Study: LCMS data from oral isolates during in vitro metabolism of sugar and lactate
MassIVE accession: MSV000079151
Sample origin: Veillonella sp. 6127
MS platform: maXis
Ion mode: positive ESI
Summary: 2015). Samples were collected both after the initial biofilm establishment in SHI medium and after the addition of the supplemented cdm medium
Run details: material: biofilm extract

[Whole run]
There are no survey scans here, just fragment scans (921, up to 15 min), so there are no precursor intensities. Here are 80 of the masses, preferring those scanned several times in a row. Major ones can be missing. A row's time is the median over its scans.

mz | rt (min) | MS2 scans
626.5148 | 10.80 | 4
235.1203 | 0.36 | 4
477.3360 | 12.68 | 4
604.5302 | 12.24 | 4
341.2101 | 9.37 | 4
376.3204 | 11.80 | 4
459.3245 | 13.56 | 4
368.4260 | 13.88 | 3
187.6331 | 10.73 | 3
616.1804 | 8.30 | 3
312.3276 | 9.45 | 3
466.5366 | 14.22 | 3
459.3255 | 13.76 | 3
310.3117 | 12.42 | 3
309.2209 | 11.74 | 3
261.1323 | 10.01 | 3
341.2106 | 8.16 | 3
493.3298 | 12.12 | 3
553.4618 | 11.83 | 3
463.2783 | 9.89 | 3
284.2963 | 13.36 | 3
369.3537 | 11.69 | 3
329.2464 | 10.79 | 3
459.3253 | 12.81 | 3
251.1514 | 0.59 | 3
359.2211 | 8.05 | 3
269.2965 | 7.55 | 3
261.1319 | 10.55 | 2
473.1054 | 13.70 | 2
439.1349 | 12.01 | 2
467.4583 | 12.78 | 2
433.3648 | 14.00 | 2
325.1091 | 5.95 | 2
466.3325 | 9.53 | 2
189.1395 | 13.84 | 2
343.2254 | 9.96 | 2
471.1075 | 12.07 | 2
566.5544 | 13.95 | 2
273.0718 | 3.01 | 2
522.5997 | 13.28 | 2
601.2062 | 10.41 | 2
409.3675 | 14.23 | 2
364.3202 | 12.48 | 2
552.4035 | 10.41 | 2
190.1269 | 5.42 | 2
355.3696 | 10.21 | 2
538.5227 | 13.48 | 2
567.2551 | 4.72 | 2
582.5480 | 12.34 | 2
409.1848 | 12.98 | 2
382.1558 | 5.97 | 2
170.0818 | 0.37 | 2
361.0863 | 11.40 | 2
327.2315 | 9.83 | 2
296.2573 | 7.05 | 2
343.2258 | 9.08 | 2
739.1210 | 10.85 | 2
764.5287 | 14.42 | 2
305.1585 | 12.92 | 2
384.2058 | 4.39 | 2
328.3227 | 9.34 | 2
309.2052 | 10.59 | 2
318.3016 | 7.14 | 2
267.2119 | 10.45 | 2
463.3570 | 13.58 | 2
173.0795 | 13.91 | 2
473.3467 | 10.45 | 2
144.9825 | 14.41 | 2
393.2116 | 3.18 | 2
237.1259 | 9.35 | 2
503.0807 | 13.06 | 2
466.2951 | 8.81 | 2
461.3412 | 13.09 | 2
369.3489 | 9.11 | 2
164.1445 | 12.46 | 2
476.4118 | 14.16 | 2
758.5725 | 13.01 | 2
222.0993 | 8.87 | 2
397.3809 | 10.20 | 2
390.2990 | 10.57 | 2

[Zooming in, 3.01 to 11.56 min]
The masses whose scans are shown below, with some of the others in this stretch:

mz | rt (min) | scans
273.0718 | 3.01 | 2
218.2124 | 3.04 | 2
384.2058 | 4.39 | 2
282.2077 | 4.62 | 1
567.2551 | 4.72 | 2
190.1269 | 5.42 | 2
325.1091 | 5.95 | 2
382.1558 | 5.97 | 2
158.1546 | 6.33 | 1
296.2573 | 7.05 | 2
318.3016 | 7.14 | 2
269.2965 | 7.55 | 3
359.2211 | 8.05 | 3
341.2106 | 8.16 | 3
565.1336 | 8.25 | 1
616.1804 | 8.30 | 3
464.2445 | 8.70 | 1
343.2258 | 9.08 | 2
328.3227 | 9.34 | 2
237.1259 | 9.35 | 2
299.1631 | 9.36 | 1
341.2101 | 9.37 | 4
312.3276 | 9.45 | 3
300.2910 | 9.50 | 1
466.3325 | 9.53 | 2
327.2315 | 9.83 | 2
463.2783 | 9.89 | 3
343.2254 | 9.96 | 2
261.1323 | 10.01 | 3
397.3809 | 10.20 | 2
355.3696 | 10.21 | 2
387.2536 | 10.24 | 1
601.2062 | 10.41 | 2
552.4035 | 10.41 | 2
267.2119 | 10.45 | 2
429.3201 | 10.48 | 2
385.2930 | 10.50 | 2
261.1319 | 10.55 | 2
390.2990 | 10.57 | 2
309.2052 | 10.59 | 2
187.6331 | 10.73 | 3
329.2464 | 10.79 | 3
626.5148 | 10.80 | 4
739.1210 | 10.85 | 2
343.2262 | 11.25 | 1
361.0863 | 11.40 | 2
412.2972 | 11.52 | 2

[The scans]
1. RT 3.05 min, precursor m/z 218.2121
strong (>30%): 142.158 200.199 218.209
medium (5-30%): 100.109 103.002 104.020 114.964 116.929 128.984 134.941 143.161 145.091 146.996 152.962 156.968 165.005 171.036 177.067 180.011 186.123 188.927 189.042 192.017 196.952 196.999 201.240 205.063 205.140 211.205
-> Tentative composition C12H28NO2+.

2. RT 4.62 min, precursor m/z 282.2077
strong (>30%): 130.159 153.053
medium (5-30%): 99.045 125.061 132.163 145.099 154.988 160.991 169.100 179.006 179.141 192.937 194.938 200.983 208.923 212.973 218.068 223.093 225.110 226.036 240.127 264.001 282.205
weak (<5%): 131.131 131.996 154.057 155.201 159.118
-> Tentative composition C16H28NO3+. (p = 0.57).
Peaks:
282.205 precursor
179.141 C12H19O+ loss of C4H9NO2
169.100 C13H13+
153.053 C8H9O3+ loss of C8H19N
130.159 C8H20N+ loss of C8H8O3
125.061 C7H9O2+ loss of C9H19NO
99.045 C5H7O2+ loss of C11H21NO

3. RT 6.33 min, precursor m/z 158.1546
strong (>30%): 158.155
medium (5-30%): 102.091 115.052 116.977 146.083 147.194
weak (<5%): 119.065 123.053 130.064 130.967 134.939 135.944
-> Tentative composition C9H20NO+.

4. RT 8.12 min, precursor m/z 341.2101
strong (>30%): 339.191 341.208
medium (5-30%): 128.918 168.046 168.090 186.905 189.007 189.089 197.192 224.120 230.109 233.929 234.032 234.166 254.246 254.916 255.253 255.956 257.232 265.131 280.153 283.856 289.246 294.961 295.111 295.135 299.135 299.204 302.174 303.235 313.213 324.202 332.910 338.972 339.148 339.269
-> Composition C20H30NaO3+; not identified further. This ion alone may not settle the call. Much of the strong signal is not assigned to this ion.

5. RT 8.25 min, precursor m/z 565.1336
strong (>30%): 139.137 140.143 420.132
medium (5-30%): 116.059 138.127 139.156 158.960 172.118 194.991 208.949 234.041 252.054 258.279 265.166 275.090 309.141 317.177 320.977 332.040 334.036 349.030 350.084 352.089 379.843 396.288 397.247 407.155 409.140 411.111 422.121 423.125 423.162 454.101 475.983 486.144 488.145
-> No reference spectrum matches. Tentative formulas, best first: C24H25N2O14+ 0.08. Small ions: 140.143 C9H18N+.

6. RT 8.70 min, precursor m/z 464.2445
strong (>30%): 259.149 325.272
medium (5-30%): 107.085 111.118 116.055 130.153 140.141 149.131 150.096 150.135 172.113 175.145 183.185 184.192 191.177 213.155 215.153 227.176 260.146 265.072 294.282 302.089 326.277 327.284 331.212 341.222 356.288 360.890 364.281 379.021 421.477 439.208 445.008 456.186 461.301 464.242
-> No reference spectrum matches. Formula: undetermined. Small ions: 140.141 C9H18N+, 111.118 C8H15+.

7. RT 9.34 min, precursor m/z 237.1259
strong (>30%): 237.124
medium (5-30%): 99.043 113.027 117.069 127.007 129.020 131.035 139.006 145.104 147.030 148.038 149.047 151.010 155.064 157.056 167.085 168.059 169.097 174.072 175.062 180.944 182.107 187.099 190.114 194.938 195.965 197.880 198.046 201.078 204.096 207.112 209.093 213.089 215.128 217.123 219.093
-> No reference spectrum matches. Formula: undetermined. Mass differences fit C2H4 to 209.093, CH2O to 207.112.

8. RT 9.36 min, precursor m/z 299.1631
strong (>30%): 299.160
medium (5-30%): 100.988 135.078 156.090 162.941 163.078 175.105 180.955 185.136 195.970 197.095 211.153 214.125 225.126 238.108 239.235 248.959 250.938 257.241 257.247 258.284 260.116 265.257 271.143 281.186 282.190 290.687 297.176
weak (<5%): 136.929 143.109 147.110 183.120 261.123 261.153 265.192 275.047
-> Tentative composition C12H28O6P+. The call may need more than this one scan.

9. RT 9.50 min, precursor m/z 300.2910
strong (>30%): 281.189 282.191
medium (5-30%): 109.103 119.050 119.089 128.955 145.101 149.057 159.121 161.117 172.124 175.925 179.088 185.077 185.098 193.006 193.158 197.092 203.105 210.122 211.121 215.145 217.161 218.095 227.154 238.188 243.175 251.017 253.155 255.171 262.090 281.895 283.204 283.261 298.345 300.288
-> Tentative composition C18H38NO2+. Much of the strong signal is not assigned to this ion.

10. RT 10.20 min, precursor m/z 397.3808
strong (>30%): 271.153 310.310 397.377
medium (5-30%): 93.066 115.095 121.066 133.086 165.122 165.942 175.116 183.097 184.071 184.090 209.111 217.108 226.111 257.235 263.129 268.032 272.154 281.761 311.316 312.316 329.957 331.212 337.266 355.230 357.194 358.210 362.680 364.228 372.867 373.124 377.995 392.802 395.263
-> Tentative composition C24H49N2O2+. A better scan would help confirm this.

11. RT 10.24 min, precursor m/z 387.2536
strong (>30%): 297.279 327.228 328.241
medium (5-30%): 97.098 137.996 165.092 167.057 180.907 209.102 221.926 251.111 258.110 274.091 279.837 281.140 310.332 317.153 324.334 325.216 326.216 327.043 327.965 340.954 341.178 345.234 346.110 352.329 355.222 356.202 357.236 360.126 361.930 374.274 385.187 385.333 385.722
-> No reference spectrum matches. Formula: undetermined. Mass differences fit CH4O to 355.222, C2H4O2 to 327.228.

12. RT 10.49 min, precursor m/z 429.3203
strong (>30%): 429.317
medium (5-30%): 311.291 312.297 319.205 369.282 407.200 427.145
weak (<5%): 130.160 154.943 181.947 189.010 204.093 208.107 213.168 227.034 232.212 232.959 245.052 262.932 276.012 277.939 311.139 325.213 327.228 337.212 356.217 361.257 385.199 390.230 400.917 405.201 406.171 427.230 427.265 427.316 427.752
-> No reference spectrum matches. Formula: undetermined. Mass differences fit C5H8 to 361.257. Small ions: 130.160 C8H20N+.

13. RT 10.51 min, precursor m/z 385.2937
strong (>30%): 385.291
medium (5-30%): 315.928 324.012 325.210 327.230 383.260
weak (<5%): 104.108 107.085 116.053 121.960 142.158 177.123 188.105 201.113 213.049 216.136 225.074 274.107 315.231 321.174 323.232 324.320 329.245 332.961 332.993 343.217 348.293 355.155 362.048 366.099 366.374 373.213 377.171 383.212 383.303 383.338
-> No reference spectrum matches. Formula: undetermined. Small ions: 142.158 C9H20N+, 104.108 C5H14NO+.

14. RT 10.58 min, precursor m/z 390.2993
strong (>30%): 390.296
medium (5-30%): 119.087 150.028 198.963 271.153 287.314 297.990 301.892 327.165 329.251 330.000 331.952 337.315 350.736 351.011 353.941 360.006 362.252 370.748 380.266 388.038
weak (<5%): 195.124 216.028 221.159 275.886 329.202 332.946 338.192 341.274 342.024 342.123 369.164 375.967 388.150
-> Tentative composition C22H41NNaO3+. This ion alone may not settle the call.

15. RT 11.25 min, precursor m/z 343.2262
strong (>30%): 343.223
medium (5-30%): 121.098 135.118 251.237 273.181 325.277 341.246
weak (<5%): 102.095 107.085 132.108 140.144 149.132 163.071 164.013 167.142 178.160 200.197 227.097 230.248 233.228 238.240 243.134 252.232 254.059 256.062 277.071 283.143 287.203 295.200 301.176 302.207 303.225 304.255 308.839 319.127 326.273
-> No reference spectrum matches. Formula: undetermined. Mass differences fit C3H6 to 301.176, C8H13NO5 to 140.144. Small ions: 140.144 C9H18N+, 135.118 C10H15+.

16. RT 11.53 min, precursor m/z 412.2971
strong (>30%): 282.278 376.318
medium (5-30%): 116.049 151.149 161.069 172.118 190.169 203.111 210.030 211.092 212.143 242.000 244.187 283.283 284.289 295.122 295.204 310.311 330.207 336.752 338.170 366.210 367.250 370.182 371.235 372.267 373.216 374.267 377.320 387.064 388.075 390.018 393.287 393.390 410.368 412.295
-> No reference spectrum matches. Formula: undetermined. Mass differences fit HCl to 376.318. Small ions: 151.149 C11H19+.

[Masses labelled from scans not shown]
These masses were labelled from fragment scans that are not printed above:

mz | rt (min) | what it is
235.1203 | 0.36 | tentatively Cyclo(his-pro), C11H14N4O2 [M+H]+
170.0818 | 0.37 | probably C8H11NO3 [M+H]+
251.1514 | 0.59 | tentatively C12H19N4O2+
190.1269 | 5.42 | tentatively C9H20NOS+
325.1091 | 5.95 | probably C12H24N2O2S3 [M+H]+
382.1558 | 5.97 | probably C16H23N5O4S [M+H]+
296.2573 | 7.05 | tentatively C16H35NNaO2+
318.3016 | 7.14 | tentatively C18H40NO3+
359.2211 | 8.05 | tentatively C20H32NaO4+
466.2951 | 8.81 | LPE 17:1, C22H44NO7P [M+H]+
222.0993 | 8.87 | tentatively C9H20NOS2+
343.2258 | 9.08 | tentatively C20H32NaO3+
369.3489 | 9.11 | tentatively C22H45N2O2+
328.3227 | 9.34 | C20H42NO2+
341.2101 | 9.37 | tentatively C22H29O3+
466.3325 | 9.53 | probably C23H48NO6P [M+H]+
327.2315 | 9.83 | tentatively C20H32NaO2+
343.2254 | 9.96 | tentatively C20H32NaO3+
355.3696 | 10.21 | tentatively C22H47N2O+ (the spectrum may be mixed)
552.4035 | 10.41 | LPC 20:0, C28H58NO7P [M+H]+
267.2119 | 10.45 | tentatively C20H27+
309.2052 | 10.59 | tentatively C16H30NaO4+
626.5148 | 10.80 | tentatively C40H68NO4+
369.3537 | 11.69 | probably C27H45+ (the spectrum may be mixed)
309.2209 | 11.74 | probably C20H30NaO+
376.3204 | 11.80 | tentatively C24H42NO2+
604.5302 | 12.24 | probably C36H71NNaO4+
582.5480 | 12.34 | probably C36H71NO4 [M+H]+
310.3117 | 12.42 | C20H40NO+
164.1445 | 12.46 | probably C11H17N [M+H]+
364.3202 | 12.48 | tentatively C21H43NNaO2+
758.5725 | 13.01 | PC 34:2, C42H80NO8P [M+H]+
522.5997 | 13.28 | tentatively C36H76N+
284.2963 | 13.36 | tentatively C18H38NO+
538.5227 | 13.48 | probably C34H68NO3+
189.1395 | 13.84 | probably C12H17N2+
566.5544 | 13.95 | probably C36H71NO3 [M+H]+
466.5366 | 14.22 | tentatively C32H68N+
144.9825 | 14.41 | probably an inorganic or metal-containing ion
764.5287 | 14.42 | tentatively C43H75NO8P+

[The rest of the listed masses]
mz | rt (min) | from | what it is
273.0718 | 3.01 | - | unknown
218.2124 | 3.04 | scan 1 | tentatively C12H28NO2+
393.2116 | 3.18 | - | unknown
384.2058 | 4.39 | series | likely an ethoxylated polymer, in a series 44.026 Da apart in neutral mass
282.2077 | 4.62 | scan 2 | tentatively C16H28NO3+
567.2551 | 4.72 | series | likely an ethoxylated polymer, in a series 44.026 Da apart in neutral mass
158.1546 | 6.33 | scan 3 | tentatively C9H20NO+
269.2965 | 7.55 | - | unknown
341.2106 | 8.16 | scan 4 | probably C20H30NaO3+ (the spectrum may be mixed)
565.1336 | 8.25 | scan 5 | unknown
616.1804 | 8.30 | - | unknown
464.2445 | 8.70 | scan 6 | unknown
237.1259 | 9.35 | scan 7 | unknown
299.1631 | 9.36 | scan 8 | tentatively C12H28O6P+
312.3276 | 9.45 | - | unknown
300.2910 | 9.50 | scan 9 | tentatively C18H38NO2+ (the spectrum may be mixed)
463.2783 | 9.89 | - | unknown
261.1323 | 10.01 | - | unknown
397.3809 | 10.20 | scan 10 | tentatively C24H49N2O2+
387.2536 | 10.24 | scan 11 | unknown
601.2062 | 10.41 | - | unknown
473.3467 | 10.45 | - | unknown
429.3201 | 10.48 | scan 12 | unknown
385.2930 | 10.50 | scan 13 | unknown
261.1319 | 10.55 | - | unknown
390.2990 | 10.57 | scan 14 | tentatively C22H41NNaO3+
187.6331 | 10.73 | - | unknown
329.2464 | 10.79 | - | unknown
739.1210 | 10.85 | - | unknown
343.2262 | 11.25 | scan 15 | unknown
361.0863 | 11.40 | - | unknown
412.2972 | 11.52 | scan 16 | unknown
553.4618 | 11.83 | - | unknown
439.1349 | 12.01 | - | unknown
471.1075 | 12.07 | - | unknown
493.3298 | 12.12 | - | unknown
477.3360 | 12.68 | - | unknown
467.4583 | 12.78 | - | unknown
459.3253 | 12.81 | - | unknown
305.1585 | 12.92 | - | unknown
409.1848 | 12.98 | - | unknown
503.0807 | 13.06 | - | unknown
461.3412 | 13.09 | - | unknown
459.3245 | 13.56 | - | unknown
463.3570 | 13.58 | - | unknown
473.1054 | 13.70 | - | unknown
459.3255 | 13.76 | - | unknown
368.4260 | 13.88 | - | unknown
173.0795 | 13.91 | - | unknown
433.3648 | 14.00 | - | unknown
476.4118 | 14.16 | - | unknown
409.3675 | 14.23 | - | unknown